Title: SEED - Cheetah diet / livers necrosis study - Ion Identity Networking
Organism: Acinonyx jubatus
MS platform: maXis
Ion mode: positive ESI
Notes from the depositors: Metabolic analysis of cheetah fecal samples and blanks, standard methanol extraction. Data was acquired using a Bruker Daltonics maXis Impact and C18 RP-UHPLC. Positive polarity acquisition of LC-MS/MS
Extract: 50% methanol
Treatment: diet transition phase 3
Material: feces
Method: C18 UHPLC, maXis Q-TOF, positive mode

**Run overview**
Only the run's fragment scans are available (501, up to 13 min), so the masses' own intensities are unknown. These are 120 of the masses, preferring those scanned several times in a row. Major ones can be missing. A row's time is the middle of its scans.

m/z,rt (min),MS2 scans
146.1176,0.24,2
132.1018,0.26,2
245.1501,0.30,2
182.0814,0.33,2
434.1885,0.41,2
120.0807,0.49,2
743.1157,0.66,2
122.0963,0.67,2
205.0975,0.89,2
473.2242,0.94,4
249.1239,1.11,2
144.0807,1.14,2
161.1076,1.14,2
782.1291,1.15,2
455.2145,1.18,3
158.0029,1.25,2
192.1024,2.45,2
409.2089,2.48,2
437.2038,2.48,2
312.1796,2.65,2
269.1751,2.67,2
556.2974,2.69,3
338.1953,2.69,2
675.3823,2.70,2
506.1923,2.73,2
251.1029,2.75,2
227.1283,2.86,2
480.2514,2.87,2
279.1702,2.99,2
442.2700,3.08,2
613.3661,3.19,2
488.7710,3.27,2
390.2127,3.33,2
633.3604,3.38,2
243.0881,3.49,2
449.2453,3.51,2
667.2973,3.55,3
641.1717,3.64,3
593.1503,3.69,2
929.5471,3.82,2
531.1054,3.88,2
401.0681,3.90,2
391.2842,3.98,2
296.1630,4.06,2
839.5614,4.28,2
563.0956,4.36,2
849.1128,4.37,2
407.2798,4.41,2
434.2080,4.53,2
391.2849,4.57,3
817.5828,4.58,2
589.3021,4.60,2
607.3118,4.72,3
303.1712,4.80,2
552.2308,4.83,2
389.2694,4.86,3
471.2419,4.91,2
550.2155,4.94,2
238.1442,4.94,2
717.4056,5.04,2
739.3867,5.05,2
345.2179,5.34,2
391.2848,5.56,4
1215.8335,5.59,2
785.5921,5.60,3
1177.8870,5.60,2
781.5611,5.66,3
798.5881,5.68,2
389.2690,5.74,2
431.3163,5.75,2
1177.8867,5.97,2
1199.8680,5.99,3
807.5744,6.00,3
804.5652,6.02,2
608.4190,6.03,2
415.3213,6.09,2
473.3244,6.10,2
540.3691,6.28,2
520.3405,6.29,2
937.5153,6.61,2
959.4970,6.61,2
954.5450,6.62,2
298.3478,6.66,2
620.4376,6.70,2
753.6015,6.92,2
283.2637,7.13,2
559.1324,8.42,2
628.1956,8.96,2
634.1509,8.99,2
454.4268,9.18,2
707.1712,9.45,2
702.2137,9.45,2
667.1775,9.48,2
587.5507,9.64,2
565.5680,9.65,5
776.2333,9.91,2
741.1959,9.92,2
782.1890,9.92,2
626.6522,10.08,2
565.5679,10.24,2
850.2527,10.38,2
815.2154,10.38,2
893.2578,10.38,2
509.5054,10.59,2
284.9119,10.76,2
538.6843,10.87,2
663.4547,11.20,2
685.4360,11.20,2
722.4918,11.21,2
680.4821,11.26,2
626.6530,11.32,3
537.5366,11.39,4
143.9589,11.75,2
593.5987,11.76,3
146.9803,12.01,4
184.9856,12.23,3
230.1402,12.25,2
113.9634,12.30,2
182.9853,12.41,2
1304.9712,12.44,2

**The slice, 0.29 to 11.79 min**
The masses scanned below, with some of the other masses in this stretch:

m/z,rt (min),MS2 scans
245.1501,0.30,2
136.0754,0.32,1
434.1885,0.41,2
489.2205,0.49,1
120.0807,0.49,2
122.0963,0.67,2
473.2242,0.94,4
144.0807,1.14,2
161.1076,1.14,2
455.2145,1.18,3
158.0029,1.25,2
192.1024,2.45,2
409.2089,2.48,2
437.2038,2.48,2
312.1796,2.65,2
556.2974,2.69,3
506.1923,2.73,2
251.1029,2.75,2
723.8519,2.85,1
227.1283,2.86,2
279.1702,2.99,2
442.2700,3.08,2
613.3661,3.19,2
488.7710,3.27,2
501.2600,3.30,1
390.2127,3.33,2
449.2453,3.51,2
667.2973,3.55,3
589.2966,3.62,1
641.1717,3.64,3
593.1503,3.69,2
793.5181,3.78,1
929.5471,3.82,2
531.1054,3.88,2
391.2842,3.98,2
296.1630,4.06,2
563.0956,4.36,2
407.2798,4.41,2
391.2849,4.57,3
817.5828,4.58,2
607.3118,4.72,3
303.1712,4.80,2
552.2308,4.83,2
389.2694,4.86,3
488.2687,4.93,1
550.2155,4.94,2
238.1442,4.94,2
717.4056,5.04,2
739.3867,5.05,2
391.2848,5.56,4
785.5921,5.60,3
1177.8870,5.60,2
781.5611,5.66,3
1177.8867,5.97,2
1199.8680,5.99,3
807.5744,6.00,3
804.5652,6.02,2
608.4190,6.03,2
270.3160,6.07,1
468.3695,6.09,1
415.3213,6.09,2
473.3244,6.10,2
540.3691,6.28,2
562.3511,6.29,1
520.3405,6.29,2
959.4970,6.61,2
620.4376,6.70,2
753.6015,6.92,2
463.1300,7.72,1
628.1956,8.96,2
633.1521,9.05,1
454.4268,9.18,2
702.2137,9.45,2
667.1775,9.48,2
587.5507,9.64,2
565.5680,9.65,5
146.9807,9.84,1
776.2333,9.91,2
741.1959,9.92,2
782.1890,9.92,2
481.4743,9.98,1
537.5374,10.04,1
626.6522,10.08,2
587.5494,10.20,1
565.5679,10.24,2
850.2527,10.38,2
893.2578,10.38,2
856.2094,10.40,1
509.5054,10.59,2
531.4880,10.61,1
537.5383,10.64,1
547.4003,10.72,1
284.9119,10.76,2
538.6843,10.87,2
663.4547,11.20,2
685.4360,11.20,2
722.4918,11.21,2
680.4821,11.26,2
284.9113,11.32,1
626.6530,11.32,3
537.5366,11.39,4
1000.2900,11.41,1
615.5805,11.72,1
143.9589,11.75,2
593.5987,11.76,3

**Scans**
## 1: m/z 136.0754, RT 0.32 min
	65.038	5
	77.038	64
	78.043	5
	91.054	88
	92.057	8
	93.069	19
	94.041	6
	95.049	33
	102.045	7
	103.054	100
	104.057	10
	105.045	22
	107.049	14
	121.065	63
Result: Ion formula C8H10NO+; adduct and structure open. Possibly formed in the source.
Peak formulas, by exact mass: 107.049 C7H7O+ (CH3N lost); 95.049 C6H7O+ (C2H3N lost); 93.069 C7H9+ (HNCO lost); 91.054 C7H7+ (CH3NO lost); 77.038 C6H5+ (C2H5NO lost); 65.038 C5H5+ (C3H5NO lost)

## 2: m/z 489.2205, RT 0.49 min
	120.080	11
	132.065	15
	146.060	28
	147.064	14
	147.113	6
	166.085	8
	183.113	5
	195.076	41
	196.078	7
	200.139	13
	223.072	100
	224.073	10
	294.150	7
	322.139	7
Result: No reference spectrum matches. Formula: undetermined. Small ions: 147.113 C6H15N2O2+, 120.080 C8H10N+.

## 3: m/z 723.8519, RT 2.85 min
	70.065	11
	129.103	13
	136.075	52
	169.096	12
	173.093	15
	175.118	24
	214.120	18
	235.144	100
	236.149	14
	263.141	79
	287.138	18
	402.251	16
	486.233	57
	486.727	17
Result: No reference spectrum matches. Formula: undetermined. Small ions: 129.103 C6H13N2O+, 70.065 C4H8N+.

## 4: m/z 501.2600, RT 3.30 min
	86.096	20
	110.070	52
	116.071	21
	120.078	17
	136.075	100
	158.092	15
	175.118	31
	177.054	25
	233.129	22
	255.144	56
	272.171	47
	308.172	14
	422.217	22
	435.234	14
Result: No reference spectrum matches. Formula: undetermined. Small ions: 158.092 C6H12N3O2+, 116.071 C5H10NO2+, 86.096 C5H12N+.

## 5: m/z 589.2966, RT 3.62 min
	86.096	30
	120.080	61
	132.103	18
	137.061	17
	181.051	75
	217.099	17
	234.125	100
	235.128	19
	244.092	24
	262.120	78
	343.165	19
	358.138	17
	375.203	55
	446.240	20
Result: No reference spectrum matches. Formula: undetermined. Small ions: 137.061 C8H9O2+, 120.080 C8H10N+, 86.096 C5H12N+.

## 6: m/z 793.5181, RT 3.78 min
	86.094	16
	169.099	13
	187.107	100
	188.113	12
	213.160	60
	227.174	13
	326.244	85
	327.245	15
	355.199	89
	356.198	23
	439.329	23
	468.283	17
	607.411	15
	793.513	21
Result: Tentative composition C39H69N8O9+.
Peak formulas, by exact mass: 793.513 C39H69N8O9+ (precursor); 326.244 C17H32N3O3+; 227.174 C8H19N8+; 213.160 C11H21N2O2+; 187.107 C8H15N2O3+

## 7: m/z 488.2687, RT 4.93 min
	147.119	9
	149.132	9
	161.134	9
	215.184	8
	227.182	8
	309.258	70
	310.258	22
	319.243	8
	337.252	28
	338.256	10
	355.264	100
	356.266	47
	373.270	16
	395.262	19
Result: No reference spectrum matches. Formula: undetermined. Small ions: 149.132 C11H17+.

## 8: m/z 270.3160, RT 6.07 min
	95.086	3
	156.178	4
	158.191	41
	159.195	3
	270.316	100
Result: [M]+ of C18H40N, probably Dimethyldioctylammonium, CCCCCCCC[N+](C)(C)CCCCCCCC.
Candidates for C18H40N [M]+, with the chance of each: Dimethyldioctylammonium, CCCCCCCC[N+](C)(C)CCCCCCCC 0.83; something else 0.17
Peak formulas, by exact mass: 270.316 C18H40N+ (precursor); 158.191 C10H24N+

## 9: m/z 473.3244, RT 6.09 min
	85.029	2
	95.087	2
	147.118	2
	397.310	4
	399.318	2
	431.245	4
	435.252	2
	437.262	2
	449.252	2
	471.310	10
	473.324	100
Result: Tentative composition C27H46NaO5+. A better scan would help confirm this.

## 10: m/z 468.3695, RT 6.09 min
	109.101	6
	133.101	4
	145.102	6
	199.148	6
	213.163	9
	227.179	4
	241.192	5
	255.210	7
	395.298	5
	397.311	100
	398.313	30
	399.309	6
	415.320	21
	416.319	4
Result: [M+NH4]+ of C27H46O5, probably trihydroxycholestanoic acid, CC(CCCC(C)C1CCC2C3C(O)CC4CC(O)CCC4(C)C3CC(O)C12C)C(=O)O. Class: Steroids and steroid derivatives.
Candidates for C27H46O5 [M+NH4]+, with the chance of each: trihydroxycholestanoic acid, CC(CCCC(C)C1CCC2C3C(O)CC4CC(O)CCC4(C)C3CC(O)C12C)C(=O)O 0.74; CC(CCCC(C)C1CC(O)C2C3C(O)CC4CC(O)CCC4(C)C3CCC12C)C(=O)O 0.03; something else 0.23
Peak formulas, by exact mass: 415.320 C27H43O3+ (2 H2O + NH3 lost); 399.309 C23H43O5+ (C4H7N lost); 397.311 C27H41O2+; 255.210 C19H27+; 227.179 C17H23+; 199.148 C15H19+; 145.102 C11H13+; 109.101 C8H13+

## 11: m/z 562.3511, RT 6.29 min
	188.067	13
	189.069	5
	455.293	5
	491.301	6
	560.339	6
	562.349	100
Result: Ion formula C33H49NNaO5+; adduct and structure open. A better scan would help confirm this.

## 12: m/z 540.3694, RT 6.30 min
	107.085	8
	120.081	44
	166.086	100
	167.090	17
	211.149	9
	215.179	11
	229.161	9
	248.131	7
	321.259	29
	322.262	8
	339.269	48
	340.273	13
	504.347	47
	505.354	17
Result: C33H49NO5, seen as [M+H]+. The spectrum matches Phe-DCA, CC(CCC(=O)NC(Cc1ccccc1)C(=O)O)C1CCC2C3CCC4CC(O)CCC4(C)C3CC(O)C12C (MSI level 2). Alternative with the same formula: Phenylalanine conjugated chenodeoxycholic acid (CC(CCC(=O)NC(Cc1ccccc1)C(=O)O)C1CCC2C3C(O)CC4CC(O)CCC4(C)C3CCC12C).
Peak formulas, by exact mass: 505.354 C33H47NO3+•; 504.347 C33H46NO3+ (2 H2O lost); 339.269 C24H35O+; 321.259 C24H33+; 215.179 C16H23+; 211.149 C16H19+; 166.086 C9H12NO2+; 120.081 C8H10N+; 107.085 C8H11+

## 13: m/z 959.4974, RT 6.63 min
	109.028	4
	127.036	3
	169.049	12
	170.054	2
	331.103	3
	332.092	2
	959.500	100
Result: Tentative composition C49H76NaO17+. A better scan would help confirm this.
Peak formulas, by exact mass: 959.500 C49H76NaO17+ (precursor); 331.103 C14H19O9+; 169.049 C8H9O4+; 127.036 C4H8NaO3+; 109.028 C6H5O2+

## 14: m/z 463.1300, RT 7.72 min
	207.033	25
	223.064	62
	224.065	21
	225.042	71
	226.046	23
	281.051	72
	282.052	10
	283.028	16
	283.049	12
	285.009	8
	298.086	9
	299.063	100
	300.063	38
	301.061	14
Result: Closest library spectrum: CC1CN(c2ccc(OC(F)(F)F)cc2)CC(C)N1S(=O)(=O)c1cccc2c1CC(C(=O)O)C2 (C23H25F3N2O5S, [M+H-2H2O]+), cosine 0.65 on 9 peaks; too weak to name it. Formula: undetermined.

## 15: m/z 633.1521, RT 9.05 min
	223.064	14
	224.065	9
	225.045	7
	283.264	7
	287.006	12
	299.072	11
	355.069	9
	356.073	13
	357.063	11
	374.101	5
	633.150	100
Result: Reads as siloxane background ion. A better scan would help confirm this.

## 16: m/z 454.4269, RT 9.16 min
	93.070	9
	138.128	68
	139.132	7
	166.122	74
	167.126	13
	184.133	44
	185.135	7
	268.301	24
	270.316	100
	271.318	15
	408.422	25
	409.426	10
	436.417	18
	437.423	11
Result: Tentatively 10-(octadecylamino)-10-oxodecanoic acid, CCCCCCCCCCCCCCCCCCNC(=O)CCCCCCCCC(=O)O or a related isomer (C28H55NO3, [M+H]+). Class: Fatty Acyls.
Peak formulas, by exact mass: 436.417 C28H54NO2+ (H2O lost); 408.422 C27H54NO+ (CH2O2 lost); 270.316 C18H40N+; 268.301 C18H38N+; 184.133 C10H18NO2+; 166.122 C10H16NO+; 138.128 C9H16N+; 93.070 C7H9+

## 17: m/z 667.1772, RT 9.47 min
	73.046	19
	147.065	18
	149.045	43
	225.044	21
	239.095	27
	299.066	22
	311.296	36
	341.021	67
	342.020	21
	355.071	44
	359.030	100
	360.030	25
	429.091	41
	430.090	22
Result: Reads as siloxane background ion.

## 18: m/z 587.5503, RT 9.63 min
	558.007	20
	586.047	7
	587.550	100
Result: Ion formula C36H72N2NaO2+; adduct and structure open. This ion alone may not settle the call.

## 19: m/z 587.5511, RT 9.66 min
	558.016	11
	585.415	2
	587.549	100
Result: Ion formula C36H72N2NaO2+; adduct and structure open. This ion alone may not settle the call.

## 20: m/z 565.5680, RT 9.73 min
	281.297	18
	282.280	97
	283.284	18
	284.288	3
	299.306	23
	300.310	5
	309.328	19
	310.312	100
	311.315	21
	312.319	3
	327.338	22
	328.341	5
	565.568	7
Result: Likely N-[2-(hexadecanoylamino)ethyl]octadecanamide, CCCCCCCCCCCCCCCCCC(=O)NCCNC(=O)CCCCCCCCCCCCCCC or a close isomer (C36H72N2O2, [M+H]+).
Peak formulas, by exact mass: 565.568 C36H73N2O2+ (precursor); 327.338 C20H43N2O+; 310.312 C20H40NO+; 309.328 C20H41N2+; 299.306 C18H39N2O+; 282.280 C18H36NO+; 281.297 C18H37N2+

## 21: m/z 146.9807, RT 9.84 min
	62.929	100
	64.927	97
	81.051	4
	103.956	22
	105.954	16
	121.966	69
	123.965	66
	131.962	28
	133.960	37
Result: Reads as inorganic or metal-containing ion.

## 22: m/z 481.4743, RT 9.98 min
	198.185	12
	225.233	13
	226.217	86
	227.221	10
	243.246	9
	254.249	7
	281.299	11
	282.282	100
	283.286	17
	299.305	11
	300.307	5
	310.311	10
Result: C30H61N2O2+; most likely C30H60N2O2 as [M+H]+. No structure assigned.

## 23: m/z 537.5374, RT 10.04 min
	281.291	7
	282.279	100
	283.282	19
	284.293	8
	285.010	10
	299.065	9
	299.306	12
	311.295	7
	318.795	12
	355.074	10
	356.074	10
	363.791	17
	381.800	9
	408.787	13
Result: Tentative composition C34H69N2O2+.
Candidates for C34H68N2O2 [M+H]+, with the chance of each: N-[2-(hexadecanoylamino)ethyl]hexadecanamide, CCCCCCCCCCCCCCCC(=O)NCCNC(=O)CCCCCCCCCCCCCCC 0.40; something else 0.60
Peak formulas, by exact mass: 311.295 C20H39O2+; 299.306 C18H39N2O+; 282.279 C18H36NO+

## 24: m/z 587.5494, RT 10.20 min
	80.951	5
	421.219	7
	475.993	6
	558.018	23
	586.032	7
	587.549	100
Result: Ion formula C36H72N2NaO2+; adduct and structure open. This ion alone may not settle the call.

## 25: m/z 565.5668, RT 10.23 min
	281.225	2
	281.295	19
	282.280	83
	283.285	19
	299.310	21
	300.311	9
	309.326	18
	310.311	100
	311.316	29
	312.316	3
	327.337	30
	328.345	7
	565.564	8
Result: Likely N-[2-(hexadecanoylamino)ethyl]octadecanamide, CCCCCCCCCCCCCCCCCC(=O)NCCNC(=O)CCCCCCCCCCCCCCC or a close isomer (C36H72N2O2, [M+H]+).
Peak formulas, by exact mass: 565.564 C36H73N2O2+ (precursor); 327.337 C20H43N2O+; 310.311 C20H40NO+; 309.326 C20H41N2+; 282.280 C18H36NO+; 281.295 C18H37N2+

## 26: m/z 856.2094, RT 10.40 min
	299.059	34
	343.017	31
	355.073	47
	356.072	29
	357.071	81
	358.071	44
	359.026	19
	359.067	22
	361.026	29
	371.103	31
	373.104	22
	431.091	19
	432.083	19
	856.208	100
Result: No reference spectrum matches. Formula: undetermined.

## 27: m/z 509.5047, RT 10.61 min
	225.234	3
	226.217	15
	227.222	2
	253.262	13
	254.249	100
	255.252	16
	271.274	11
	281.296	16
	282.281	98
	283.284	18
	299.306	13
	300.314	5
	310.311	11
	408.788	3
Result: Tentatively N-[2-(tetradecanoylamino)ethyl]hexadecanamide, CCCCCCCCCCCCCCCC(=O)NCCNC(=O)CCCCCCCCCCCCC or a related isomer (C32H64N2O2, [M+H]+).
Peak formulas, by exact mass: 310.311 C20H40NO+; 299.306 C18H39N2O+; 281.296 C18H37N2+; 271.274 C16H35N2O+; 254.249 C16H32NO+; 226.217 C14H28NO+

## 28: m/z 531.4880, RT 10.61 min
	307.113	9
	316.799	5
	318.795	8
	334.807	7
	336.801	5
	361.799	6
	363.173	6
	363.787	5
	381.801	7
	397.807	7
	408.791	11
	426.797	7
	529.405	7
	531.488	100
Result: Elutes with scan 27, and together they fit one molecule, C32H64N2O2, as [M+H]+ there and [M+Na]+ here. That would make the ion C32H64N2NaO2+.

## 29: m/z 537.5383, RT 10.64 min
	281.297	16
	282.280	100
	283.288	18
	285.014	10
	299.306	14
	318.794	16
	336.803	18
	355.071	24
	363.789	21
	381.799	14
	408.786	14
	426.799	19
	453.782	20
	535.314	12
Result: Tentative composition C34H69N2O2+. A better scan would help confirm this. Much of the strong signal is not assigned to this ion.

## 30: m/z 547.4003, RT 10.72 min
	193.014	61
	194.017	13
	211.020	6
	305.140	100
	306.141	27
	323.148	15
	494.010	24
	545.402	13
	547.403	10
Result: Ion formula C33H55O6+; adduct and structure open. A better scan would help confirm this.

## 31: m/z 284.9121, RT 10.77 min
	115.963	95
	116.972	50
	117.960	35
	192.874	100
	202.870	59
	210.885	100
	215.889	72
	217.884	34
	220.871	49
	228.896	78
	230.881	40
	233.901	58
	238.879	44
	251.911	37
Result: Reads as inorganic or metal-containing ion.

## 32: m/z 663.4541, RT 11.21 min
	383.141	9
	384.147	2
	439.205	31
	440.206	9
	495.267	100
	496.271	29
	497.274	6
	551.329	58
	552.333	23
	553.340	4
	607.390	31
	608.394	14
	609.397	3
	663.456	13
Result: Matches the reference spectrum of Tris(2,4-di-tert-butylphenyl)phosphate. Formula C42H63O4P, ion [M+H]+, structure c1cc(OP(=O)(Oc2ccc(C(C)(C)C)cc2C(C)(C)C)Oc2ccc(C(C)(C)C)cc2C(C)(C)C)c(C(C)(C)C)cc1C(C)(C)C. Stereochemistry is not determined.
Peak formulas, by exact mass: 663.456 C42H64O4P+ (precursor); 607.390 C38H56O4P+ (C4H8 lost); 551.329 C34H48O4P+; 495.267 C30H40O4P+; 439.205 C26H32O4P+; 383.141 C22H24O4P+

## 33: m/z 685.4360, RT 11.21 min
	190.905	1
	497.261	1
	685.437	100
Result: Comes out with scan 32, and together they fit one molecule, C42H63O4P, as [M+H]+ there and [M+Na]+ here. So this ion is probably C42H63NaO4P+.

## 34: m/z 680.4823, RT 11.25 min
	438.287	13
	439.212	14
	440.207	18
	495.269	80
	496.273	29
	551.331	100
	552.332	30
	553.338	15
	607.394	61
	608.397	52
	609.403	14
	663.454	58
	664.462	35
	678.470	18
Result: Appears at about the same time as scan 32, and the two masses fit one molecule, C42H63O4P, as [M+H]+ there and [M+NH4]+ here. [M+NH4]+ of C42H63O4P, probably Tris(2,4-di-tert-butylphenyl)phosphate, CC(C)(C)c1ccc(OP(=O)(Oc2ccc(C(C)(C)C)cc2C(C)(C)C)Oc2ccc(C(C)(C)C)cc2C(C)(C)C)c(C(C)(C)C)c1.
Candidates for C42H63O4P [M+NH4]+, with the chance of each: Tris(2,4-di-tert-butylphenyl)phosphate, CC(C)(C)c1ccc(OP(=O)(Oc2ccc(C(C)(C)C)cc2C(C)(C)C)Oc2ccc(C(C)(C)C)cc2C(C)(C)C)c(C(C)(C)C)c1 0.80; something else 0.20
Peak formulas, by exact mass: 664.462 C42H65O4P+•; 663.454 C42H64O4P+ (NH3 lost); 608.397 C38H57O4P+•; 607.394 C38H56O4P+ (C4H11N lost); 551.331 C34H48O4P+

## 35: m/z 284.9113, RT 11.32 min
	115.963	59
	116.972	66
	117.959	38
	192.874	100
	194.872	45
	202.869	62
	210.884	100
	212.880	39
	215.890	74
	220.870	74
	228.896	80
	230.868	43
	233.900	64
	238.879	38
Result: Reads as inorganic or metal-containing ion.

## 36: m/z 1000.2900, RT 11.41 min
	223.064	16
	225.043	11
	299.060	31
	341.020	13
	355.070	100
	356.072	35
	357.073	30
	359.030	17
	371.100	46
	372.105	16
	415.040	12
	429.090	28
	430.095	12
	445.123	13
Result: Reads as siloxane background ion.

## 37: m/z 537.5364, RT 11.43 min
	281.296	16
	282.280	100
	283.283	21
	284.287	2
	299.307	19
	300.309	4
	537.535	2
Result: Tentatively N-[2-(hexadecanoylamino)ethyl]hexadecanamide, CCCCCCCCCCCCCCCC(=O)NCCNC(=O)CCCCCCCCCCCCCCC or a related isomer (C34H68N2O2, [M+H]+).
Peak formulas, by exact mass: 537.535 C34H69N2O2+ (precursor); 299.307 C18H39N2O+; 282.280 C18H36NO+; 281.296 C18H37N2+

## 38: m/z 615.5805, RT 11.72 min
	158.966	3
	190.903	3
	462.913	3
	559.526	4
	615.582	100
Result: Ion formula C38H76N2NaO2+; adduct and structure open. This ion alone may not settle the call.

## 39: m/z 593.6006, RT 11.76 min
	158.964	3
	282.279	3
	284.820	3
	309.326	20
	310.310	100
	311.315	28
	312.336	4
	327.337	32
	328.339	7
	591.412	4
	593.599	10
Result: Likely CCCCCCCCCCCCCCCCCC(=O)NCCNC(=O)CCCCCCCCCCCCCCCCC or a close isomer (C38H76N2O2, [M+H]+). Class: Fatty Acyls.
Peak formulas, by exact mass: 593.599 C38H77N2O2+ (precursor); 327.337 C20H43N2O+; 310.310 C20H40NO+; 309.326 C20H41N2+

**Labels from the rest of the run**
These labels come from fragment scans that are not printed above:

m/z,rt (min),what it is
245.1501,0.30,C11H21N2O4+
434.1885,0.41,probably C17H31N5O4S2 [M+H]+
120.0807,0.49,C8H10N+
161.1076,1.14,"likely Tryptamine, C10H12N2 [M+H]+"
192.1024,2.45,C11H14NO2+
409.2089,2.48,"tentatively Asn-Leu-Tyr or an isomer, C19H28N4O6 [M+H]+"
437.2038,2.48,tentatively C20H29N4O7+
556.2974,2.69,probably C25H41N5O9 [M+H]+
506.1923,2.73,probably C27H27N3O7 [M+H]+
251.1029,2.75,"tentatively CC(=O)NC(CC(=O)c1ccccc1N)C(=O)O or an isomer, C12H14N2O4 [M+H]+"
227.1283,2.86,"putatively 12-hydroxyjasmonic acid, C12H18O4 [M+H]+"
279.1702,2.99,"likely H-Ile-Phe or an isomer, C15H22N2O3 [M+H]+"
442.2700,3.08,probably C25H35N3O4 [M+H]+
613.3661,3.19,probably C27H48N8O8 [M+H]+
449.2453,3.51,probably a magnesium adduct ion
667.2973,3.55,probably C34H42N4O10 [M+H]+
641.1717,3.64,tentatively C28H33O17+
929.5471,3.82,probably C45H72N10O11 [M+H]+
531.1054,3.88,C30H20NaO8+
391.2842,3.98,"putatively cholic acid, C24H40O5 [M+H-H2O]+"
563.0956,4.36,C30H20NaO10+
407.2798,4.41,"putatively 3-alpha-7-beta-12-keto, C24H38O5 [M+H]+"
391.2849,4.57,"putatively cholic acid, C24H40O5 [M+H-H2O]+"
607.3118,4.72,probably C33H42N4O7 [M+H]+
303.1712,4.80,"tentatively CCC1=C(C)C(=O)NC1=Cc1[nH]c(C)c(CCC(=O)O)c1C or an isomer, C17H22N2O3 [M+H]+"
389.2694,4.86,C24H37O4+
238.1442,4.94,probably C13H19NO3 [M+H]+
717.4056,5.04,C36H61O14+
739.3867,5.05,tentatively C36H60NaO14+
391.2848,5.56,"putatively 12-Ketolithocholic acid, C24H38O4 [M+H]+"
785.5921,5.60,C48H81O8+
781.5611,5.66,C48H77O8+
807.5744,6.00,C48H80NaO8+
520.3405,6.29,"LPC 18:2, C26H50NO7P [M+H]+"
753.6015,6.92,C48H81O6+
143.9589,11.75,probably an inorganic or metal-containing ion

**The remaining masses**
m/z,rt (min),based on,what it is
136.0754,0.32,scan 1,C8H10NO+
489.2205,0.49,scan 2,unlabelled
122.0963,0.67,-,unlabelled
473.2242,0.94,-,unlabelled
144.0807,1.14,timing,probably [M+H-NH3]+ of the molecule that gives 161.1076 (likely Tryptamine)
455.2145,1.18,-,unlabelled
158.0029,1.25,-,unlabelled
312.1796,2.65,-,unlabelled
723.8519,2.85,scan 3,unlabelled
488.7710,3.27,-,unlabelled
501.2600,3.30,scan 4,unlabelled
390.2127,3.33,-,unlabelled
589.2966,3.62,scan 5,unlabelled
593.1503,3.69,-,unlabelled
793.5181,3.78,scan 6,tentatively C39H69N8O9+
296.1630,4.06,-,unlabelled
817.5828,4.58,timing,probably [2M+H]+ of the molecule that gives 391.2849 (putatively cholic acid)
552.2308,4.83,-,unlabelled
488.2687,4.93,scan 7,unlabelled
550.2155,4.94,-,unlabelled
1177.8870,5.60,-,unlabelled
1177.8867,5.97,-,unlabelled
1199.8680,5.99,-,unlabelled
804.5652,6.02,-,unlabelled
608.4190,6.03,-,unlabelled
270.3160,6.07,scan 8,"likely Dimethyldioctylammonium, C18H40N [M]+, usually a lab contaminant"
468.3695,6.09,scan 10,"likely trihydroxycholestanoic acid, C27H46O5 [M+NH4]+"
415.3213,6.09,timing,probably [M+H-2H2O]+ of the molecule that gives 468.3695 (likely trihydroxycholestanoic acid)
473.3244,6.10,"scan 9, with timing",probably [M+Na]+ of the molecule that gives 468.3695 (likely trihydroxycholestanoic acid)
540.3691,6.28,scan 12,"putatively Phe-DCA or an isomer, C33H49NO5 [M+H]+"
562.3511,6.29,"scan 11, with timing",probably [M+Na]+ of the molecule that gives 540.3691 (putatively Phe-DCA or an isomer)
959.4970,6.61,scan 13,tentatively C49H76NaO17+
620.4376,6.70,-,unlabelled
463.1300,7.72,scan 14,unlabelled
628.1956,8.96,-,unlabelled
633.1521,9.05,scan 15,probably a siloxane background ion
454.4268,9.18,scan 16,"tentatively 10-(octadecylamino)-10-oxodecanoic acid or an isomer, C28H55NO3 [M+H]+, usually a lab contaminant"
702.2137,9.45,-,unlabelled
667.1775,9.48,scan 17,probably a siloxane background ion
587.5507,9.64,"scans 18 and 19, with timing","probably [M+Na]+ of the molecule that gives 565.5680 (likely N-[2-(hexadecanoylamino)ethyl]octadecanamide or an isomer), usually a lab contaminant"
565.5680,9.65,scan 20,"likely N-[2-(hexadecanoylamino)ethyl]octadecanamide or an isomer, C36H72N2O2 [M+H]+, usually a lab contaminant"
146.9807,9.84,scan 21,probably an inorganic or metal-containing ion
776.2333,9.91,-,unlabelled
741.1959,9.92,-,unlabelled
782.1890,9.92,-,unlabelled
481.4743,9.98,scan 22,probably C30H60N2O2 [M+H]+
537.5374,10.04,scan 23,tentatively C34H69N2O2+
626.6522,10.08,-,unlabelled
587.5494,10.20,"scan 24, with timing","probably [M+Na]+ of the molecule that gives 565.5679 (likely N-[2-(hexadecanoylamino)ethyl]octadecanamide or an isomer), usually a lab contaminant"
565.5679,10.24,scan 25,"likely N-[2-(hexadecanoylamino)ethyl]octadecanamide or an isomer, C36H72N2O2 [M+H]+, usually a lab contaminant"
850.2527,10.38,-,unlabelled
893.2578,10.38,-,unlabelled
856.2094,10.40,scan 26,unlabelled
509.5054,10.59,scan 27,"tentatively N-[2-(tetradecanoylamino)ethyl]hexadecanamide or an isomer, C32H64N2O2 [M+H]+, usually a lab contaminant"
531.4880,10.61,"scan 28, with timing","probably [M+Na]+ of the molecule that gives 509.5054 (C32H64N2O2), usually a lab contaminant"
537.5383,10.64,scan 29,tentatively C34H69N2O2+ (the spectrum may be mixed)
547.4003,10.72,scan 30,probably C33H55O6+
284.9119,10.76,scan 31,probably an inorganic or metal-containing ion
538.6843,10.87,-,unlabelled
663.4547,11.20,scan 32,"putatively Tris(2,4-di-tert-butylphenyl)phosphate, C42H63O4P [M+H]+, usually a lab contaminant"
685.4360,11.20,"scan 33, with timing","probably [M+Na]+ of the molecule that gives 663.4547 (putatively Tris(2,4-di-tert-butylphenyl)phosphate), usually a lab contaminant"
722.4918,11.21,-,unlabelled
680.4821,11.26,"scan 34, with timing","probably [M+NH4]+ of the molecule that gives 663.4547 (putatively Tris(2,4-di-tert-butylphenyl)phosphate), usually a lab contaminant"
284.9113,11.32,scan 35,probably an inorganic or metal-containing ion
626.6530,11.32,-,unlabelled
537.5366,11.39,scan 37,"tentatively N-[2-(hexadecanoylamino)ethyl]hexadecanamide or an isomer, C34H68N2O2 [M+H]+, usually a lab contaminant"
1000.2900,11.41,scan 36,probably a siloxane background ion
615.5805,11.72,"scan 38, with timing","probably [M+Na]+ of the molecule that gives 593.5987 (C38H76N2O2), usually a lab contaminant"
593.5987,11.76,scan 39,"likely CCCCCCCCCCCCCCCCCC(=O)NCCNC(=O)CCCCCCCCCCCCCCCCC or an isomer, C38H76N2O2 [M+H]+, usually a lab contaminant"

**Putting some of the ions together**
- At 1.14 min, 2 masses probably come from one molecule, likely Tryptamine (C10H12N2): 161.1076 [M+H]+ and 144.0807 [M+H-NH3]+.
- At 4.57 min, 2 masses probably come from one molecule, putatively cholic acid (C24H40O5): 391.2849 [M+H-H2O]+ and 817.5828 [2M+H]+.
- At 6.09 min, 3 masses probably come from one molecule, likely trihydroxycholestanoic acid (C27H46O5): 468.3695 [M+NH4]+, 473.3244 [M+Na]+ and 415.3213 [M+H-2H2O]+.
- At 6.28 min, 2 masses probably come from one molecule, putatively Phe-DCA or an isomer (C33H49NO5): 540.3691 [M+H]+ and 562.3511 [M+Na]+.
- At 9.65 min, 2 masses probably come from one molecule, likely N-[2-(hexadecanoylamino)ethyl]octadecanamide or an isomer (C36H72N2O2), usually a lab contaminant: 565.5680 [M+H]+ and 587.5507 [M+Na]+.
- At 10.24 min, 2 masses probably come from one molecule, likely N-[2-(hexadecanoylamino)ethyl]octadecanamide or an isomer (C36H72N2O2), usually a lab contaminant: 565.5679 [M+H]+ and 587.5494 [M+Na]+.
- At 10.59 min, 2 masses probably come from one molecule, tentatively N-[2-(tetradecanoylamino)ethyl]hexadecanamide or an isomer (C32H64N2O2), usually a lab contaminant: 509.5054 [M+H]+ and 531.4880 [M+Na]+.
- At 11.20 min, 3 masses probably come from one molecule, putatively Tris(2,4-di-tert-butylphenyl)phosphate (C42H63O4P), usually a lab contaminant: 663.4547 [M+H]+, 685.4360 [M+Na]+ and 680.4821 [M+NH4]+.
- At 11.76 min, 2 masses probably come from one molecule, likely CCCCCCCCCCCCCCCCCC(=O)NCCNC(=O)CCCCCCCCCCCCCCCCC or an isomer (C38H76N2O2), usually a lab contaminant: 593.5987 [M+H]+ and 615.5805 [M+Na]+.